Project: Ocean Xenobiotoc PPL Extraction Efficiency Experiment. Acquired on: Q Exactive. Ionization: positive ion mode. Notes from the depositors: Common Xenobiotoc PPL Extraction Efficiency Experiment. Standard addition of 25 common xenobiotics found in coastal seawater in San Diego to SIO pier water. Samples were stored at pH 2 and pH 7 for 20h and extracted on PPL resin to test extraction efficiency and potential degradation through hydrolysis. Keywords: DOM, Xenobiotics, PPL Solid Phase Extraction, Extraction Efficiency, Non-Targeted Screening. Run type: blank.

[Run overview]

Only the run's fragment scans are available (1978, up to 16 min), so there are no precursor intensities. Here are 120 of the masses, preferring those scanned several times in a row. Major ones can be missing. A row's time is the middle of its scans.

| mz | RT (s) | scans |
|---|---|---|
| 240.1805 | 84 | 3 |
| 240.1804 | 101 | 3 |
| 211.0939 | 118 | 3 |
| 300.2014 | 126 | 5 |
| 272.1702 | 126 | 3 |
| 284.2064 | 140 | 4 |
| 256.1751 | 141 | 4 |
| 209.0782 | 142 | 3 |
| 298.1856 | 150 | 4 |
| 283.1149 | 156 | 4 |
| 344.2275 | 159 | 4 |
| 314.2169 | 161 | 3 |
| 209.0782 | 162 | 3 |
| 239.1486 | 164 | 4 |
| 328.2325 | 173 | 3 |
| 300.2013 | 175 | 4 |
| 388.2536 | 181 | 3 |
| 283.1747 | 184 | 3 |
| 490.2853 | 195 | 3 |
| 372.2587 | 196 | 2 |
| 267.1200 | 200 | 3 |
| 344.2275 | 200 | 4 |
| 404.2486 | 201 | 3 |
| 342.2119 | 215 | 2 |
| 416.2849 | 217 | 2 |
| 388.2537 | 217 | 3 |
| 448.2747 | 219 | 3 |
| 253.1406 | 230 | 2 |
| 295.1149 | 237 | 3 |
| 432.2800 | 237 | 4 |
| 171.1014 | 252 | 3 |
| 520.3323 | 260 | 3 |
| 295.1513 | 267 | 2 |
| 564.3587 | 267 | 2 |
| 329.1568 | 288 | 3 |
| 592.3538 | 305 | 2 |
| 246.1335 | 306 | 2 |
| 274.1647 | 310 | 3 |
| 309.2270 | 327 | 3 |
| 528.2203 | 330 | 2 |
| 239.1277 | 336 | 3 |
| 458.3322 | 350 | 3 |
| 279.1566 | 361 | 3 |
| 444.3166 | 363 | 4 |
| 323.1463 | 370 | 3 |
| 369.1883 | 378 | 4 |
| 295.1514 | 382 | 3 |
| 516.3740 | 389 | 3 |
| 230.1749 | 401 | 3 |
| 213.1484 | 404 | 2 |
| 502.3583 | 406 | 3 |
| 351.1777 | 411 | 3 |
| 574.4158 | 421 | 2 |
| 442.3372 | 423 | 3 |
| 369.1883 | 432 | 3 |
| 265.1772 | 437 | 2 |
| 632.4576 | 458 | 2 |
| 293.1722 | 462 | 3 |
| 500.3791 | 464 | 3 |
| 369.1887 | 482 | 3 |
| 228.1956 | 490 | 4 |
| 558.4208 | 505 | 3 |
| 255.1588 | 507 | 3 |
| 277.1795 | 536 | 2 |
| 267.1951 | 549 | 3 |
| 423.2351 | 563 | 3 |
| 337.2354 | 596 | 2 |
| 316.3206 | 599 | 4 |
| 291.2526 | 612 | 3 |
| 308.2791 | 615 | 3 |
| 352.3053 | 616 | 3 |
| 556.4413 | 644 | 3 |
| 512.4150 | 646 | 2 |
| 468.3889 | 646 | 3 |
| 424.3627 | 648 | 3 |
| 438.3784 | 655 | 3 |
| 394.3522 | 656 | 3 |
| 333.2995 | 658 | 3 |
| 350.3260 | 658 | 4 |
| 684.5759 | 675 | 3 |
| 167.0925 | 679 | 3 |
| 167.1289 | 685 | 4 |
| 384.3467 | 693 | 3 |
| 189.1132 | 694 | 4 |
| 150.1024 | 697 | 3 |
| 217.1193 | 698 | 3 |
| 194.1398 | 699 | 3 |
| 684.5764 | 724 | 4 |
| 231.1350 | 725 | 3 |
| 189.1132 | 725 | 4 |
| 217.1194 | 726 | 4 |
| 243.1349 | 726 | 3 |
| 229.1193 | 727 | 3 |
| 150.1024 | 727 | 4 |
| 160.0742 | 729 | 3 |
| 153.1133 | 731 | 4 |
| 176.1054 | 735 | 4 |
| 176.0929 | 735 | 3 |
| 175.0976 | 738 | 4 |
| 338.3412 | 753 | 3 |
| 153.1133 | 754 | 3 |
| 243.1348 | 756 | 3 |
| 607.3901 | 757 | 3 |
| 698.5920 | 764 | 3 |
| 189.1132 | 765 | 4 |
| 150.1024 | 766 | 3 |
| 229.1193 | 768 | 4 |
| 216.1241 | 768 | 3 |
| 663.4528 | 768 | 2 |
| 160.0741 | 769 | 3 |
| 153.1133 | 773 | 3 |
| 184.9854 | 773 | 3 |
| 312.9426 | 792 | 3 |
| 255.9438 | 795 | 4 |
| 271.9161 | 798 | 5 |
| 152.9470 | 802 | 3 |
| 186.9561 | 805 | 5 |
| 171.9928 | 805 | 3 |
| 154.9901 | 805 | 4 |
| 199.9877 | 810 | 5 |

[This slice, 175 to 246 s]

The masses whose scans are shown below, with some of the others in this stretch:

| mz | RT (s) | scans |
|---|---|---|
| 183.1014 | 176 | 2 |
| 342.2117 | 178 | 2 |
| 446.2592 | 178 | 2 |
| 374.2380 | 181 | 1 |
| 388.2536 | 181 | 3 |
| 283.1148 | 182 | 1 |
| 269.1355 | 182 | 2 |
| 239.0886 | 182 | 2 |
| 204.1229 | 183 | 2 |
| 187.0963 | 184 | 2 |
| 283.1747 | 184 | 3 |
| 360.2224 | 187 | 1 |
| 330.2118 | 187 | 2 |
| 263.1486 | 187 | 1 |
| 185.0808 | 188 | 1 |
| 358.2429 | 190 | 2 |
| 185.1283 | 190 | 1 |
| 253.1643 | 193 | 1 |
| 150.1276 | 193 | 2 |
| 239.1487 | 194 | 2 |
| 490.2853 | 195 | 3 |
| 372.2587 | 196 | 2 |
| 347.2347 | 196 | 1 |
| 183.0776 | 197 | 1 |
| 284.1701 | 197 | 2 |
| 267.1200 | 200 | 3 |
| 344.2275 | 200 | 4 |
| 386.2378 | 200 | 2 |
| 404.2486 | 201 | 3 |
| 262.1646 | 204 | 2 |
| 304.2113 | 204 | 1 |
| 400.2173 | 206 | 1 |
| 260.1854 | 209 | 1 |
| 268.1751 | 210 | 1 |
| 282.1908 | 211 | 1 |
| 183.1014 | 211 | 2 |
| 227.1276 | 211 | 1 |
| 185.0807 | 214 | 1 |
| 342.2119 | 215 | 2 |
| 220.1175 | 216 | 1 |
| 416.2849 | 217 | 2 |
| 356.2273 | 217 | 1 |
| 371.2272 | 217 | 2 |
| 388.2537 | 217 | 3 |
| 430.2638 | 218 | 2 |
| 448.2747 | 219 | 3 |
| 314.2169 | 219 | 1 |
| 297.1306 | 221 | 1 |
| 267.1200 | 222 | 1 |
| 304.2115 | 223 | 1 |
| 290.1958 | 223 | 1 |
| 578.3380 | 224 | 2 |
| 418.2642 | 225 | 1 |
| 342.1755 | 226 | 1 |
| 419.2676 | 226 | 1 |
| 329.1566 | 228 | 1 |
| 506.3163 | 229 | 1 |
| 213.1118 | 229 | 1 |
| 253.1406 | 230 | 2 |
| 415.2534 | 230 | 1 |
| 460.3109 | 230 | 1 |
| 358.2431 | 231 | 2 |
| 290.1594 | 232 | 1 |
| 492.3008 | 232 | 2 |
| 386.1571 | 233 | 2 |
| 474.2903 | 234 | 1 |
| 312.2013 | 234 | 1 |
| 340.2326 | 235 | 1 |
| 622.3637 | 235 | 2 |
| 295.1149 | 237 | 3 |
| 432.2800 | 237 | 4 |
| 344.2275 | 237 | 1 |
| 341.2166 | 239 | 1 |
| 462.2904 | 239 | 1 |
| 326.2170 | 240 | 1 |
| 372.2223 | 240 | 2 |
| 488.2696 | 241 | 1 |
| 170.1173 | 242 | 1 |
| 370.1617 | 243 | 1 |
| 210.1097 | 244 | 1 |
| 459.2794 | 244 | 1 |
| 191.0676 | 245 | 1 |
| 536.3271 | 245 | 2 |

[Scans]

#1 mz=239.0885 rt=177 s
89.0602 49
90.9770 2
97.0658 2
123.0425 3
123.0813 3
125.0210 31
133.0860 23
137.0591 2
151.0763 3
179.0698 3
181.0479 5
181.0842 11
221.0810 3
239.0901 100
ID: C10H16NaO5+; most likely C10H16O5 as [M+Na]+. No structure assigned.
Fragment ions:
239.0901 = C10H16NaO5+ precursor
181.0842 = C8H14NaO3+ (C2H2O2 lost)
181.0479 = C7H10NaO4+ (C3H6O lost)
179.0698 = C10H11O3+
151.0763 = C9H11O2+
133.0860 = C6H13O3+
125.0210 = C4H6NaO3+
123.0425 = C5H8NaO2+
89.0602 = C4H9O2+

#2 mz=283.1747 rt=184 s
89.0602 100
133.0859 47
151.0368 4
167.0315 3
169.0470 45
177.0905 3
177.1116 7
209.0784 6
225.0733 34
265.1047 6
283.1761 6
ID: Tentatively Hexaethylene glycol, OCCOCCOCCOCCOCCOCCO (C12H26O7, [M+H]+). Class: Organooxygen compounds.
Candidates for C12H26O7 [M+H]+, with the chance of each:
0.61 Hexaethylene glycol, OCCOCCOCCOCCOCCOCCO
0.39 other
Fragment ions:
283.1761 = C12H27O7+ precursor
177.1116 = C8H17O4+
133.0859 = C6H13O3+
89.0602 = C4H9O2+

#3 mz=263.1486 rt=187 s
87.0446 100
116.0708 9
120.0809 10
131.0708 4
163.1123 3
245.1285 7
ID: Formula candidates: C12H23O6+ 0.73. Top candidate: [M+H]+ of C12H22O6. By mass alone: 87.0446 C4H7O2+.

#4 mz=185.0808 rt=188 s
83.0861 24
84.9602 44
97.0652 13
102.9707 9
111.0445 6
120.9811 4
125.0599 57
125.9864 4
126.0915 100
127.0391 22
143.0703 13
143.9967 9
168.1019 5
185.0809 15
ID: Ion formula probably C9H13O4+.

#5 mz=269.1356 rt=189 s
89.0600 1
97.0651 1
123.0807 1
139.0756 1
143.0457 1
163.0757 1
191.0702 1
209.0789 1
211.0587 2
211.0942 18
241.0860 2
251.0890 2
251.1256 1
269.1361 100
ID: C12H22NaO5+; most likely C12H22O5 as [M+Na]+. No structure assigned.
Fragment ions:
269.1361 = C12H22NaO5+ precursor
251.1256 = C12H20NaO4+ (H2O lost)
211.0942 = C9H16NaO4+ (C3H6O lost)
211.0587 = C8H12NaO5+ (C4H10 lost)
209.0789 = C9H14NaO4+ (C3H8O lost)
163.0757 = C10H11O2+
139.0756 = C8H11O2+
97.0651 = C6H9O+
89.0600 = C4H9O2+

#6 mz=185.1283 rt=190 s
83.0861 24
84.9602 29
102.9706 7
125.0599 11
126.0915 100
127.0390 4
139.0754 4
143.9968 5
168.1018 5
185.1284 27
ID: Ion formula probably C9H17N2O2+. This spectrum alone may not be enough to confirm it.
Fragment ions:
185.1284 = C9H17N2O2+ precursor
168.1018 = C9H14NO2+ (NH3 lost)
139.0754 = C8H11O2+ (CH6N2 lost)
126.0915 = C7H12NO+ (C2H5NO lost)
125.0599 = C7H9O2+ (C2H8N2 lost)
83.0861 = C6H11+

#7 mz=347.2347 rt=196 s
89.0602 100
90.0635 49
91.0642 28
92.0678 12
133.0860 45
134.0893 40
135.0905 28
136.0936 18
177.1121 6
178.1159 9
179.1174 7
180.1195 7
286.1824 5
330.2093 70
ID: Neutral losses: NH3 to 330.2093. By mass alone: 133.0860 C6H13O3+, 89.0602 C4H9O2+. Often a marker: 133.0860 (polyethylene glycol unit), 89.0602 (polyethylene glycol unit); isomers are possible.

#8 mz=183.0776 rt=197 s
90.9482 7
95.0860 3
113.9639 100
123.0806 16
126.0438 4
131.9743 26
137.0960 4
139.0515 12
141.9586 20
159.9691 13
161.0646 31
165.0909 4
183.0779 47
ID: Ion formula probably C6H16O4P+. This spectrum alone may not be enough to confirm it. Some main peaks are unassigned, so the spectrum may be mixed.

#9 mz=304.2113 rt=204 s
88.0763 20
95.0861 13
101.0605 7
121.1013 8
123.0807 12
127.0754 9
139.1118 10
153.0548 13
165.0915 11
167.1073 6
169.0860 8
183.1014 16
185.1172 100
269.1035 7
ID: Ion formula probably C15H30NO5+.
Fragment ions:
185.1172 = C10H17O3+
167.1073 = C10H15O2+
165.0915 = C10H13O2+
153.0548 = C8H9O3+
139.1118 = C9H15O+
127.0754 = C7H11O2+
121.1013 = C9H13+
101.0605 = C5H9O2+
95.0861 = C7H11+
88.0763 = C4H10NO+

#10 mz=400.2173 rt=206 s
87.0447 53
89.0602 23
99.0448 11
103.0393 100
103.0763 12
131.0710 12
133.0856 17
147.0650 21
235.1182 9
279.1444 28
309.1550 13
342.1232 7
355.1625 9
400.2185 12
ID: Ion formula probably C16H34NO10+.
Fragment ions:
400.2185 = C16H34NO10+ precursor
309.1550 = C13H25O8+ (C3H9NO2 lost)
279.1444 = C12H23O7+
235.1182 = C10H19O6+
147.0650 = C6H11O4+
133.0856 = C6H13O3+
131.0710 = C6H11O3+
103.0763 = C5H11O2+
103.0393 = C4H7O3+
99.0448 = C5H7O2+
89.0602 = C4H9O2+
87.0447 = C4H7O2+

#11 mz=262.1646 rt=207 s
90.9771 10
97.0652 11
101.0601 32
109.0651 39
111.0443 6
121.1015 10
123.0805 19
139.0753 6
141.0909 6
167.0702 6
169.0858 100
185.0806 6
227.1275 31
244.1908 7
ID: Composition C12H24NO5+; not identified further.
Fragment ions:
227.1275 = C12H19O4+ (H2O + NH3 lost)
185.0806 = C9H13O4+
169.0858 = C9H13O3+
167.0702 = C9H11O3+
141.0909 = C8H13O2+
139.0753 = C8H11O2+
121.1015 = C9H13+
111.0443 = C6H7O2+
109.0651 = C7H9O+
101.0601 = C5H9O2+
97.0652 = C6H9O+

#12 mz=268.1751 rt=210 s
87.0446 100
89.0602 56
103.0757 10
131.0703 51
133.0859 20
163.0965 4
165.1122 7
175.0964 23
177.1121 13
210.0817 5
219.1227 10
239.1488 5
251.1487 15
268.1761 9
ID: C11H26NO6+; most likely C11H22O6 as [M+NH4]+. No structure assigned.
Candidates for C11H22O6 [M+NH4]+, with the chance of each:
0.22 COCCOCCOCCOCCOCC=O
0.14 methyl 3-[2-[2-(2-methoxyethoxy)ethoxy]ethoxy]propanoate, COCCOCCOCCOCCC(=O)OC
0.64 other
Fragment ions:
268.1761 = C11H26NO6+ precursor
251.1487 = C11H23O6+ (NH3 lost)
239.1488 = C10H23O6+ (CH3N lost)
219.1227 = C10H19O5+
177.1121 = C8H17O4+ (C3H9NO2 lost)
175.0964 = C8H15O4+
165.1122 = C7H17O4+
133.0859 = C6H13O3+
131.0703 = C6H11O3+
103.0757 = C5H11O2+
89.0602 = C4H9O2+
87.0446 = C4H7O2+

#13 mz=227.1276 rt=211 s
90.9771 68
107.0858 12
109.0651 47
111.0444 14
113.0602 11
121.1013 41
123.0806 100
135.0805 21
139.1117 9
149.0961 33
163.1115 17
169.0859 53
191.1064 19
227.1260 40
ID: C12H19O4+; most likely C12H18O4 as [M+H]+. No structure assigned.
Fragment ions:
227.1260 = C12H19O4+ precursor
191.1064 = C12H15O2+ (2 H2O lost)
169.0859 = C9H13O3+ (C3H6O lost)
163.1115 = C11H15O+ (CH2O2 + H2O lost)
149.0961 = C10H13O+ (C2H6O3 lost)
139.1117 = C9H15O+ (C3H4O3 lost)
135.0805 = C9H11O+ (C3H8O3 lost)
121.1013 = C9H13+
113.0602 = C6H9O2+
111.0444 = C6H7O2+
109.0651 = C7H9O+
107.0858 = C8H11+

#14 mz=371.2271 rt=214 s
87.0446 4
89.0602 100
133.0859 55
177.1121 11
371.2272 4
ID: Composition C16H35O9+; not identified further. Class: Organooxygen compounds.
Fragment ions:
371.2272 = C16H35O9+ precursor
177.1121 = C8H17O4+
133.0859 = C6H13O3+
89.0602 = C4H9O2+
87.0446 = C4H7O2+

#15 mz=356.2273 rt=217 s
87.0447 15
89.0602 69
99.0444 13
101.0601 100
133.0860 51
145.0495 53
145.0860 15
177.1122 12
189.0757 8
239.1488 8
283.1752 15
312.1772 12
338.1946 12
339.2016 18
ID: C15H34NO8+; most likely C15H30O8 as [M+NH4]+. No structure assigned. Class: Organooxygen compounds.
Candidates for C15H30O8 [M+NH4]+, with the chance of each:
0.12 OCCOCCOCCOCCOCCOCCOCC1CO1
0.06 O=CCCOCCOCCOCCOCCOCCOCCO (in silico)
0.04 CC(=O)COCCOCCOCCOCCOCCOCCO (in silico)
0.78 other
Fragment ions:
339.2016 = C15H31O8+ (NH3 lost)
283.1752 = C12H27O7+ (C3H7NO lost)
239.1488 = C10H23O6+
189.0757 = C8H13O5+
177.1122 = C8H17O4+
145.0860 = C7H13O3+
145.0495 = C6H9O4+
133.0860 = C6H13O3+
101.0601 = C5H9O2+
99.0444 = C5H7O2+
89.0602 = C4H9O2+
87.0447 = C4H7O2+

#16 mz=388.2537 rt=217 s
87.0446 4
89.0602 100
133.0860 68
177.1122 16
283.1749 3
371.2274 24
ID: C16H34O9, seen as [M+NH4]+; assigned to Octaethylene glycol, OCCOCCOCCOCCOCCOCCOCCOCCO. Class: Organooxygen compounds.
Candidates for C16H34O9 [M+NH4]+, with the chance of each:
0.91 Octaethylene glycol, OCCOCCOCCOCCOCCOCCOCCOCCO
0.09 other
Fragment ions:
371.2274 = C16H35O9+ (NH3 lost)
177.1122 = C8H17O4+
133.0860 = C6H13O3+
89.0602 = C4H9O2+
87.0446 = C4H7O2+

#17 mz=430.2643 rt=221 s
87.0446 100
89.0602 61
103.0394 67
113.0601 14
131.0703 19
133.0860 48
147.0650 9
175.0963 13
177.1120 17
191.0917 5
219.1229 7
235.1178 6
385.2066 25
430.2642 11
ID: C18H40NO10+; most likely C18H36O10 as [M+NH4]+. No structure assigned.
Candidates for C18H36O10 [M+NH4]+, with the chance of each:
0.11 CCOC(=O)COCCOCCOCCOCCOCCOCCOCCO
0.06 COC(=O)CCOCCOCCOCCOCCOCCOCCOCCO
0.83 other
Fragment ions:
430.2642 = C18H40NO10+ precursor
385.2066 = C16H33O10+ (C2H7N lost)
235.1178 = C10H19O6+
219.1229 = C10H19O5+
191.0917 = C8H15O5+
177.1120 = C8H17O4+
175.0963 = C8H15O4+
147.0650 = C6H11O4+
133.0860 = C6H13O3+
131.0703 = C6H11O3+
113.0601 = C6H9O2+
103.0394 = C4H7O3+
89.0602 = C4H9O2+
87.0446 = C4H7O2+

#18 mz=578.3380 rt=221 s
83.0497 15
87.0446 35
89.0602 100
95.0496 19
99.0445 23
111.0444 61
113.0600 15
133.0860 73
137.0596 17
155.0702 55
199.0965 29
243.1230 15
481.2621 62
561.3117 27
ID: C24H52NO14+; most likely C24H48O14 as [M+NH4]+. No structure assigned.
Fragment ions:
561.3117 = C24H49O14+ (NH3 lost)
243.1230 = C12H19O5+
199.0965 = C10H15O4+
155.0702 = C8H11O3+
137.0596 = C8H9O2+
133.0860 = C6H13O3+
113.0600 = C6H9O2+
111.0444 = C6H7O2+
99.0445 = C5H7O2+
95.0496 = C6H7O+
89.0602 = C4H9O2+
87.0446 = C4H7O2+
83.0497 = C5H7O+

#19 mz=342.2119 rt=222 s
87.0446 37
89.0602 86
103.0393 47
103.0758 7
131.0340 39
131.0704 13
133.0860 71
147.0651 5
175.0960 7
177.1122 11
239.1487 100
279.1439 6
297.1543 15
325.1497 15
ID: Composition C14H32NO8+; not identified further.
Fragment ions:
297.1543 = C12H25O8+ (C2H7N lost)
279.1439 = C12H23O7+
239.1487 = C10H23O6+
177.1122 = C8H17O4+
175.0960 = C8H15O4+
147.0651 = C6H11O4+
133.0860 = C6H13O3+
131.0704 = C6H11O3+
131.0340 = C5H7O4+
103.0758 = C5H11O2+
103.0393 = C4H7O3+
89.0602 = C4H9O2+
87.0446 = C4H7O2+

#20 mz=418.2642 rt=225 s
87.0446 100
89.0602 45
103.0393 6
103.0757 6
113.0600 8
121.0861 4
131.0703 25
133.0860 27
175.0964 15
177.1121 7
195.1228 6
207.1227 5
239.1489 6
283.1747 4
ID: C17H40NO10+; most likely C17H36O10 as [M+NH4]+. No structure assigned.
Fragment ions:
239.1489 = C10H23O6+
207.1227 = C9H19O5+
195.1228 = C8H19O5+
177.1121 = C8H17O4+
175.0964 = C8H15O4+
133.0860 = C6H13O3+
131.0703 = C6H11O3+
113.0600 = C6H9O2+
103.0757 = C5H11O2+
103.0393 = C4H7O3+
89.0602 = C4H9O2+
87.0446 = C4H7O2+

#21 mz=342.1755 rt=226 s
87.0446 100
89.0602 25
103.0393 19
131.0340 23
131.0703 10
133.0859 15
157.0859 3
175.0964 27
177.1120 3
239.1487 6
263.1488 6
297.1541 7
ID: Ion formula probably C13H28NO9+.
Fragment ions:
297.1541 = C12H25O8+ (CH3NO lost)
263.1488 = C12H23O6+ (CH5NO3 lost)
239.1487 = C10H23O6+
175.0964 = C8H15O4+
133.0859 = C6H13O3+
131.0703 = C6H11O3+
131.0340 = C5H7O4+
103.0393 = C4H7O3+
89.0602 = C4H9O2+
87.0446 = C4H7O2+

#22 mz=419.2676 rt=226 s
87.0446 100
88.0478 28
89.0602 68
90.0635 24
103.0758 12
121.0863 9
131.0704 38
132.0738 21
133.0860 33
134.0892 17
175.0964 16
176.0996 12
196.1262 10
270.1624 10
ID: By mass alone: 133.0860 C6H13O3+, 131.0704 C6H11O3+, 121.0863 C5H13O3+, 103.0758 C5H11O2+, 89.0602 C4H9O2+, 87.0446 C4H7O2+. Often a marker: 133.0860 (polyethylene glycol unit), 89.0602 (polyethylene glycol unit); isomers are possible.

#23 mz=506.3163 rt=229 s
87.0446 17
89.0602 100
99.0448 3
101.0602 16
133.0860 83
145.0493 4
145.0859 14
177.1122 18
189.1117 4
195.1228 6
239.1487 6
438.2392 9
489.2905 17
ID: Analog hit: undecaethylene glycol | OCCOCCOCCOCCOCCOCCOCCOCCOCCOCCOCCO | [M+NH4]+ | delta -14.0157 | -CH2. That gives C21H44O12 ([M+NH4]+). The link is tentative.
Fragment ions:
489.2905 = C21H45O12+ (NH3 lost)
177.1122 = C8H17O4+
133.0860 = C6H13O3+
89.0602 = C4H9O2+
87.0446 = C4H7O2+

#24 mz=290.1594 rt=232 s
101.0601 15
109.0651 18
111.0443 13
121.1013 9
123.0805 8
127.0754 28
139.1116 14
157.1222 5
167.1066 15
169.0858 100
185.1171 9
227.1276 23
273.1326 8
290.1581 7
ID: Composition C13H24NO6+; not identified further.
Fragment ions:
290.1581 = C13H24NO6+ precursor
227.1276 = C12H19O4+ (CH5NO2 lost)
185.1171 = C10H17O3+
169.0858 = C9H13O3+
167.1066 = C10H15O2+
157.1222 = C9H17O2+
139.1116 = C9H15O+
127.0754 = C7H11O2+
121.1013 = C9H13+
111.0443 = C6H7O2+
109.0651 = C7H9O+
101.0601 = C5H9O2+

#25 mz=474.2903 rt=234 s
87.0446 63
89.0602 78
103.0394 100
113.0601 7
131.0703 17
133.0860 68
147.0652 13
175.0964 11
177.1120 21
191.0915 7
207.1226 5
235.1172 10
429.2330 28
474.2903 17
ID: C20H44NO11+; most likely C20H40O11 as [M+NH4]+. No structure assigned.
Candidates for C20H40O11 [M+NH4]+, with the chance of each:
0.19 CCOC(=O)COCCOCCOCCOCCOCCOCCOCCOCCO (in silico)
0.81 other
Fragment ions:
474.2903 = C20H44NO11+ precursor
429.2330 = C18H37O11+ (C2H7N lost)
235.1172 = C10H19O6+
207.1226 = C9H19O5+
191.0915 = C8H15O5+
177.1120 = C8H17O4+
175.0964 = C8H15O4+
147.0652 = C6H11O4+
133.0860 = C6H13O3+
131.0703 = C6H11O3+
113.0601 = C6H9O2+
103.0394 = C4H7O3+
89.0602 = C4H9O2+
87.0446 = C4H7O2+

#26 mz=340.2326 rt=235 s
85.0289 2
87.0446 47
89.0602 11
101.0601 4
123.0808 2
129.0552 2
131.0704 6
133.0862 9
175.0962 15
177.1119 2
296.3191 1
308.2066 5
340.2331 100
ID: Composition C15H34NO7+; not identified further. This ion alone may not settle the call.
Fragment ions:
340.2331 = C15H34NO7+ precursor
308.2066 = C14H30NO6+ (CH4O lost)
177.1119 = C8H17O4+
175.0962 = C8H15O4+
133.0862 = C6H13O3+
131.0704 = C6H11O3+
129.0552 = C6H9O3+
101.0601 = C5H9O2+
89.0602 = C4H9O2+
87.0446 = C4H7O2+

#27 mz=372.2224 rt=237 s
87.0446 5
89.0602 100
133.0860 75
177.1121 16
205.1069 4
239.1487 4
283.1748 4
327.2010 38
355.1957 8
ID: C15H34NO9+; most likely C15H30O9 as [M+NH4]+. No structure assigned. Class: Carboxylic acids and derivatives.
Candidates for C15H30O9 [M+NH4]+, with the chance of each:
0.43 O=C(O)CCOCCOCCOCCOCCOCCOCCO
0.09 COC(=O)COCCOCCOCCOCCOCCOCCO
0.48 other
Fragment ions:
327.2010 = C14H31O8+ (CH3NO lost)
283.1748 = C12H27O7+ (C3H7NO2 lost)
239.1487 = C10H23O6+
177.1121 = C8H17O4+
133.0860 = C6H13O3+
89.0602 = C4H9O2+
87.0446 = C4H7O2+

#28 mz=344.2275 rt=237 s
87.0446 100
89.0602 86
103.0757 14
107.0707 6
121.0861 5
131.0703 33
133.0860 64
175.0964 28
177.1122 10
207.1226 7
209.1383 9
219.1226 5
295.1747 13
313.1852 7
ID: C14H34NO8+; most likely C14H30O8 as [M+NH4]+. No structure assigned.
Candidates for C14H30O8 [M+NH4]+, with the chance of each:
0.18 heptaethylene glycol, OCCOCCOCCOCCOCCOCCOCCO
0.10 COC(COCCOCCOCCOCCOCCO)OC (in silico)
0.72 other
Fragment ions:
209.1383 = C9H21O5+
177.1122 = C8H17O4+
175.0964 = C8H15O4+
133.0860 = C6H13O3+
131.0703 = C6H11O3+
121.0861 = C5H13O3+
107.0707 = C4H11O3+
103.0757 = C5H11O2+
89.0602 = C4H9O2+
87.0446 = C4H7O2+

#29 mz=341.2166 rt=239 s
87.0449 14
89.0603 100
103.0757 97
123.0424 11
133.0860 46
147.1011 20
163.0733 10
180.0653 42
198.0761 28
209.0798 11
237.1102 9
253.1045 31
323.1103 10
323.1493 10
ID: C15H33O8+; most likely C15H32O8 as [M+H]+. No structure assigned. Class: Organooxygen compounds.
Candidates for C15H32O8 [M+H]+, with the chance of each:
0.44 COCCOCCOCCOCCOCCOCCOCCO
0.05 COCCOCCOCCOCOCCOCCOCCOC
0.51 other
Fragment ions:
147.1011 = C7H15O3+
133.0860 = C6H13O3+
103.0757 = C5H11O2+
89.0603 = C4H9O2+
87.0449 = C4H7O2+

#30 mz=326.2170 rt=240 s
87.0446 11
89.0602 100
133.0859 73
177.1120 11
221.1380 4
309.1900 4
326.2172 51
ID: C14H32NO7+; most likely C14H28O7 as [M+NH4]+. No structure assigned.
Candidates, with the chance of each:
0.45 21-Crown-7, C1COCCOCCOCCOCCOCCOCCO1 as [M+NH4]+
0.12 C=COCCOCCOCCOCCOCCOCCO as [M+NH4]+
0.07 2-methyl-1,3,6,9,12,15,18-heptaoxacycloicosane, CC1OCCOCCOCCOCCOCCOCCO1 as [M+NH4]+
0.03 NCCOCCOCCOCCOCCOCCOCCO as [M+H]+
0.33 other
Fragment ions:
326.2172 = C14H32NO7+ precursor
221.1380 = C10H21O5+
177.1120 = C8H17O4+
133.0859 = C6H13O3+
89.0602 = C4H9O2+
87.0446 = C4H7O2+

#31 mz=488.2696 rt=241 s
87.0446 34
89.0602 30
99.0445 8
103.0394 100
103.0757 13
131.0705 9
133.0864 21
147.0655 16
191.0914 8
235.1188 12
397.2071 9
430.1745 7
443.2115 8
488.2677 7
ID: C20H42NO12+; most likely C20H38O12 as [M+NH4]+. No structure assigned.
Candidates for C20H38O12 [M+NH4]+, with the chance of each:
0.25 COC(=O)CCOCCOCCOCCOCCOCCOCCOCCOCC(=O)O
0.17 CC(=O)OCCOCCOCCOCCOCCOCCOCCOCCOCC(=O)O
0.03 O=CCOCCOCCOCCOCCOCCOCCOCCOCCOCC(=O)O (in silico)
0.55 other
Fragment ions:
488.2677 = C20H42NO12+ precursor
397.2071 = C17H33O10+ (C3H9NO2 lost)
235.1188 = C10H19O6+
191.0914 = C8H15O5+
147.0655 = C6H11O4+
133.0864 = C6H13O3+
131.0705 = C6H11O3+
103.0757 = C5H11O2+
103.0394 = C4H7O3+
99.0445 = C5H7O2+
89.0602 = C4H9O2+
87.0446 = C4H7O2+

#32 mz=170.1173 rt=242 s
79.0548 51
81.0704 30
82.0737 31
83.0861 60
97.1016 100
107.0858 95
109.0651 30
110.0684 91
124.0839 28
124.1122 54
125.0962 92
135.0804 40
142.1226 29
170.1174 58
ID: Composition C9H16NO2+; not identified further.
Candidates for C9H17NO3 [M+H-H2O]+, with the chance of each:
0.10 9-amino-9-oxononanoic acid, NC(=O)CCCCCCCC(=O)O
0.90 other
Fragment ions:
170.1174 = C9H16NO2+ precursor
142.1226 = C8H16NO+ (CO lost)
135.0804 = C9H11O+ (H2O + NH3 lost)
125.0962 = C8H13O+ (CH3NO lost)
124.1122 = C8H14N+ (CH2O2 lost)
109.0651 = C7H9O+ (C2H7NO lost)
107.0858 = C8H11+ (CH5NO2 lost)
97.1016 = C7H13+ (C2H3NO2 lost)
83.0861 = C6H11+ (C3H5NO2 lost)
81.0704 = C6H9+ (C3H7NO2 lost)
79.0548 = C6H7+ (C3H9NO2 lost)

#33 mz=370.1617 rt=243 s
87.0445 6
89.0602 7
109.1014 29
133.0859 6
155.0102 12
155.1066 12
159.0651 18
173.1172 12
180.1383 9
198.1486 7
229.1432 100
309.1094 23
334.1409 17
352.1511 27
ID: Composition C14H29NO8P+; not identified further.
Fragment ions:
229.1432 = C12H21O4+
198.1486 = C11H20NO2+
180.1383 = C11H18NO+
173.1172 = C9H17O3+
159.0651 = C7H11O4+
155.1066 = C9H15O2+
155.0102 = C3H8O5P+
133.0859 = C6H13O3+
109.1014 = C8H13+
89.0602 = C4H9O2+
87.0445 = C4H7O2+

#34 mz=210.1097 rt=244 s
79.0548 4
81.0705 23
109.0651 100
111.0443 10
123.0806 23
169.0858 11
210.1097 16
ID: Composition C9H17NNaO3+; not identified further. This ion alone may not settle the call.
Fragment ions:
210.1097 = C9H17NNaO3+ precursor
169.0858 = C9H13O3+
111.0443 = C6H7O2+
109.0651 = C7H9O+
81.0705 = C6H9+
79.0548 = C6H7+

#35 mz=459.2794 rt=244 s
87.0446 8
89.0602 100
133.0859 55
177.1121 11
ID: Composition C20H43O11+; not identified further. Class: Organooxygen compounds.
Fragment ions:
177.1121 = C8H17O4+
133.0859 = C6H13O3+
89.0602 = C4H9O2+
87.0446 = C4H7O2+

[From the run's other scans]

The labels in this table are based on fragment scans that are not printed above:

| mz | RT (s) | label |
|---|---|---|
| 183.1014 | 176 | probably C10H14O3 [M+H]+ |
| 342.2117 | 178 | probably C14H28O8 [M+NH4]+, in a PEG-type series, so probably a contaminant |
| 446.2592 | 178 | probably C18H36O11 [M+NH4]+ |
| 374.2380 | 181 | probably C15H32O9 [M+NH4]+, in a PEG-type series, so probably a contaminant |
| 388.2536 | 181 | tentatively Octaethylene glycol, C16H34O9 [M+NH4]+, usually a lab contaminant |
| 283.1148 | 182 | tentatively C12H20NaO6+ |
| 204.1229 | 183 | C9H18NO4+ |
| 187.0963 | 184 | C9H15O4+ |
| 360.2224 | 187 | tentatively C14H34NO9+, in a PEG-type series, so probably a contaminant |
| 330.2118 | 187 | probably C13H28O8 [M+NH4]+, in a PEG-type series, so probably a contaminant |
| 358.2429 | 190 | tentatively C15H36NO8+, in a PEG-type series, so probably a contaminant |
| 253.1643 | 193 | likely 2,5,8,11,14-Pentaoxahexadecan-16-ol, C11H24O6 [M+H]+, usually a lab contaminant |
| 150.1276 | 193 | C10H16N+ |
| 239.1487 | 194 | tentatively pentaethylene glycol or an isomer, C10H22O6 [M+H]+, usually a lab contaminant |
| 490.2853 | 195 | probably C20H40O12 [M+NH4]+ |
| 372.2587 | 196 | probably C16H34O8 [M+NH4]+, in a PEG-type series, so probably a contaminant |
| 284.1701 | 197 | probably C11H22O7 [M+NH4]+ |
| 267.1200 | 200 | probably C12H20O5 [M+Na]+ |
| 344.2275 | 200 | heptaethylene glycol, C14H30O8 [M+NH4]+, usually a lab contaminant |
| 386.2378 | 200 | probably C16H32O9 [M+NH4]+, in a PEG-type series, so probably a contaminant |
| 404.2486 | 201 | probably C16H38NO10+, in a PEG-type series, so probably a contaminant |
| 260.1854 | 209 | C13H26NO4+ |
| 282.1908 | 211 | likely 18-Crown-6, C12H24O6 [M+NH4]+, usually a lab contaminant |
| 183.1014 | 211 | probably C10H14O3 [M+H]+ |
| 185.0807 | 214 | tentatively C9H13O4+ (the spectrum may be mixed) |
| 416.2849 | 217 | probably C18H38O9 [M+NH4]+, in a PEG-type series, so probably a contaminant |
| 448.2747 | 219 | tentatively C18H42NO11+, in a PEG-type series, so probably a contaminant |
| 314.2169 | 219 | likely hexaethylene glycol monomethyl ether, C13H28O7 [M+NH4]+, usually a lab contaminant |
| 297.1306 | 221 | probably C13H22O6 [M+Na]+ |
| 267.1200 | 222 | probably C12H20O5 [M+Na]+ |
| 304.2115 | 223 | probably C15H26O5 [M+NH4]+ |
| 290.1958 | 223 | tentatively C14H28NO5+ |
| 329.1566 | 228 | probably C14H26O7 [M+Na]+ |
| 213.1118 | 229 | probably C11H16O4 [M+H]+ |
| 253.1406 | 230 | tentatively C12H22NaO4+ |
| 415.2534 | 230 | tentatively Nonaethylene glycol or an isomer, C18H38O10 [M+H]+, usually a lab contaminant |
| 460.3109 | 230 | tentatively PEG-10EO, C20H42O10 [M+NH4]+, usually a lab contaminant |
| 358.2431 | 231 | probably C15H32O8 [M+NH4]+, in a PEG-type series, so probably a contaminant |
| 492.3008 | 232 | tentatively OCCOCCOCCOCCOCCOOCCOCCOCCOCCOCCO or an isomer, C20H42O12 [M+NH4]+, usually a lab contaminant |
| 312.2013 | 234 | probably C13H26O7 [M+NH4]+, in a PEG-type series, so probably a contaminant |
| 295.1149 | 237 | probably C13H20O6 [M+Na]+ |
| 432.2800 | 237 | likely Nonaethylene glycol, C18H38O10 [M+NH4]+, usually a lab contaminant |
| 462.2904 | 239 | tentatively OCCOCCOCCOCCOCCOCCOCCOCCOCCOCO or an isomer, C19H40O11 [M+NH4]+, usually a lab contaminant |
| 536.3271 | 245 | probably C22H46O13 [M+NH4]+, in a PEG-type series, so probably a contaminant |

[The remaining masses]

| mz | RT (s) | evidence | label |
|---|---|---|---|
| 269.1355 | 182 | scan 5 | probably C12H22O5 [M+Na]+ |
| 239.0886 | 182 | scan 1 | probably C10H16O5 [M+Na]+ |
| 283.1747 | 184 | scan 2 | tentatively Hexaethylene glycol, C12H26O7 [M+H]+, usually a lab contaminant |
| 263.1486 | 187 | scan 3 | unlabelled |
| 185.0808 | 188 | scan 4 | tentatively C9H13O4+ |
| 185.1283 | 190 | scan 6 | tentatively C9H17N2O2+ |
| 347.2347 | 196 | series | likely a PEG-type polymer or detergent, one of a series with steps of C2H4O |
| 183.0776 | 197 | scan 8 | tentatively C6H16O4P+ (the spectrum may be mixed) |
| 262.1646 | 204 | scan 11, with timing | probably [M+NH4]+ of the molecule that gives 267.1200 (C12H20O5) |
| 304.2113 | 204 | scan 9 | tentatively C15H30NO5+ |
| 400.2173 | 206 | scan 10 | tentatively C16H34NO10+ |
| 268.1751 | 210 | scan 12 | probably C11H22O6 [M+NH4]+, in a PEG-type series, so probably a contaminant |
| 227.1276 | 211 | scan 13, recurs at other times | probably C12H18O4 [M+H]+ (perhaps background, or a peak's tail) |
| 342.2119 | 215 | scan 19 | C14H32NO8+, in a PEG-type series, so probably a contaminant |
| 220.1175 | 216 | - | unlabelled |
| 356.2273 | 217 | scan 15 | probably C15H30O8 [M+NH4]+, in a PEG-type series, so probably a contaminant |
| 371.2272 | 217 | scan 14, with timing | probably [M+H]+ of the molecule that gives 388.2537 (Octaethylene glycol), usually a lab contaminant |
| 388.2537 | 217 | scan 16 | Octaethylene glycol, C16H34O9 [M+NH4]+, usually a lab contaminant |
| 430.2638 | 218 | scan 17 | probably C18H36O10 [M+NH4]+, in a PEG-type series, so probably a contaminant |
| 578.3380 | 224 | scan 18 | probably C24H48O14 [M+NH4]+ |
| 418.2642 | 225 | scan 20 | probably C17H36O10 [M+NH4]+, in a PEG-type series, so probably a contaminant |
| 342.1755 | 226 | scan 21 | tentatively C13H28NO9+ |
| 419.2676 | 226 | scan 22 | unlabelled |
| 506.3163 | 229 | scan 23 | probably C21H44O12 [M+NH4]+, in a PEG-type series, so probably a contaminant |
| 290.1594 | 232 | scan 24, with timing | probably [M+NH4]+ of the molecule that gives 295.1149 (C13H20O6) |
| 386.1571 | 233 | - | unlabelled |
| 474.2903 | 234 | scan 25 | probably C20H40O11 [M+NH4]+, in a PEG-type series, so probably a contaminant |
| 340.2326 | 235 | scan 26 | probably C15H34NO7+ |
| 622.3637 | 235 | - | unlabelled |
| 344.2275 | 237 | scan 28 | probably C14H30O8 [M+NH4]+, in a PEG-type series, so probably a contaminant |
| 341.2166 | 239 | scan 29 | probably C15H32O8 [M+H]+ |
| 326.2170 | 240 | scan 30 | probably C14H28O7 [M+NH4]+, in a PEG-type series, so probably a contaminant |
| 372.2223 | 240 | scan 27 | probably C15H30O9 [M+NH4]+, in a PEG-type series, so probably a contaminant |
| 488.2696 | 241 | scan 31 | probably C20H38O12 [M+NH4]+ |
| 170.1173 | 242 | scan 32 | C9H16NO2+ |
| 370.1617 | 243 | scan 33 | C14H29NO8P+ |
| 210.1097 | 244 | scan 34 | probably C9H17NNaO3+ |
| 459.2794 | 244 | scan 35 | C20H43O11+, in a PEG-type series, so probably a contaminant |
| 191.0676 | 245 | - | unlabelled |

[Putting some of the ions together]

- At 200 s, 2 masses probably come from one molecule, C12H20O5: 267.1200 [M+Na]+ and 262.1646 [M+NH4]+.
- At 217 s, 2 masses probably come from one molecule, Octaethylene glycol (C16H34O9), usually a lab contaminant: 388.2537 [M+NH4]+ and 371.2272 [M+H]+.
- At 237 s, 2 masses probably come from one molecule, C13H20O6: 295.1149 [M+Na]+ and 290.1594 [M+NH4]+.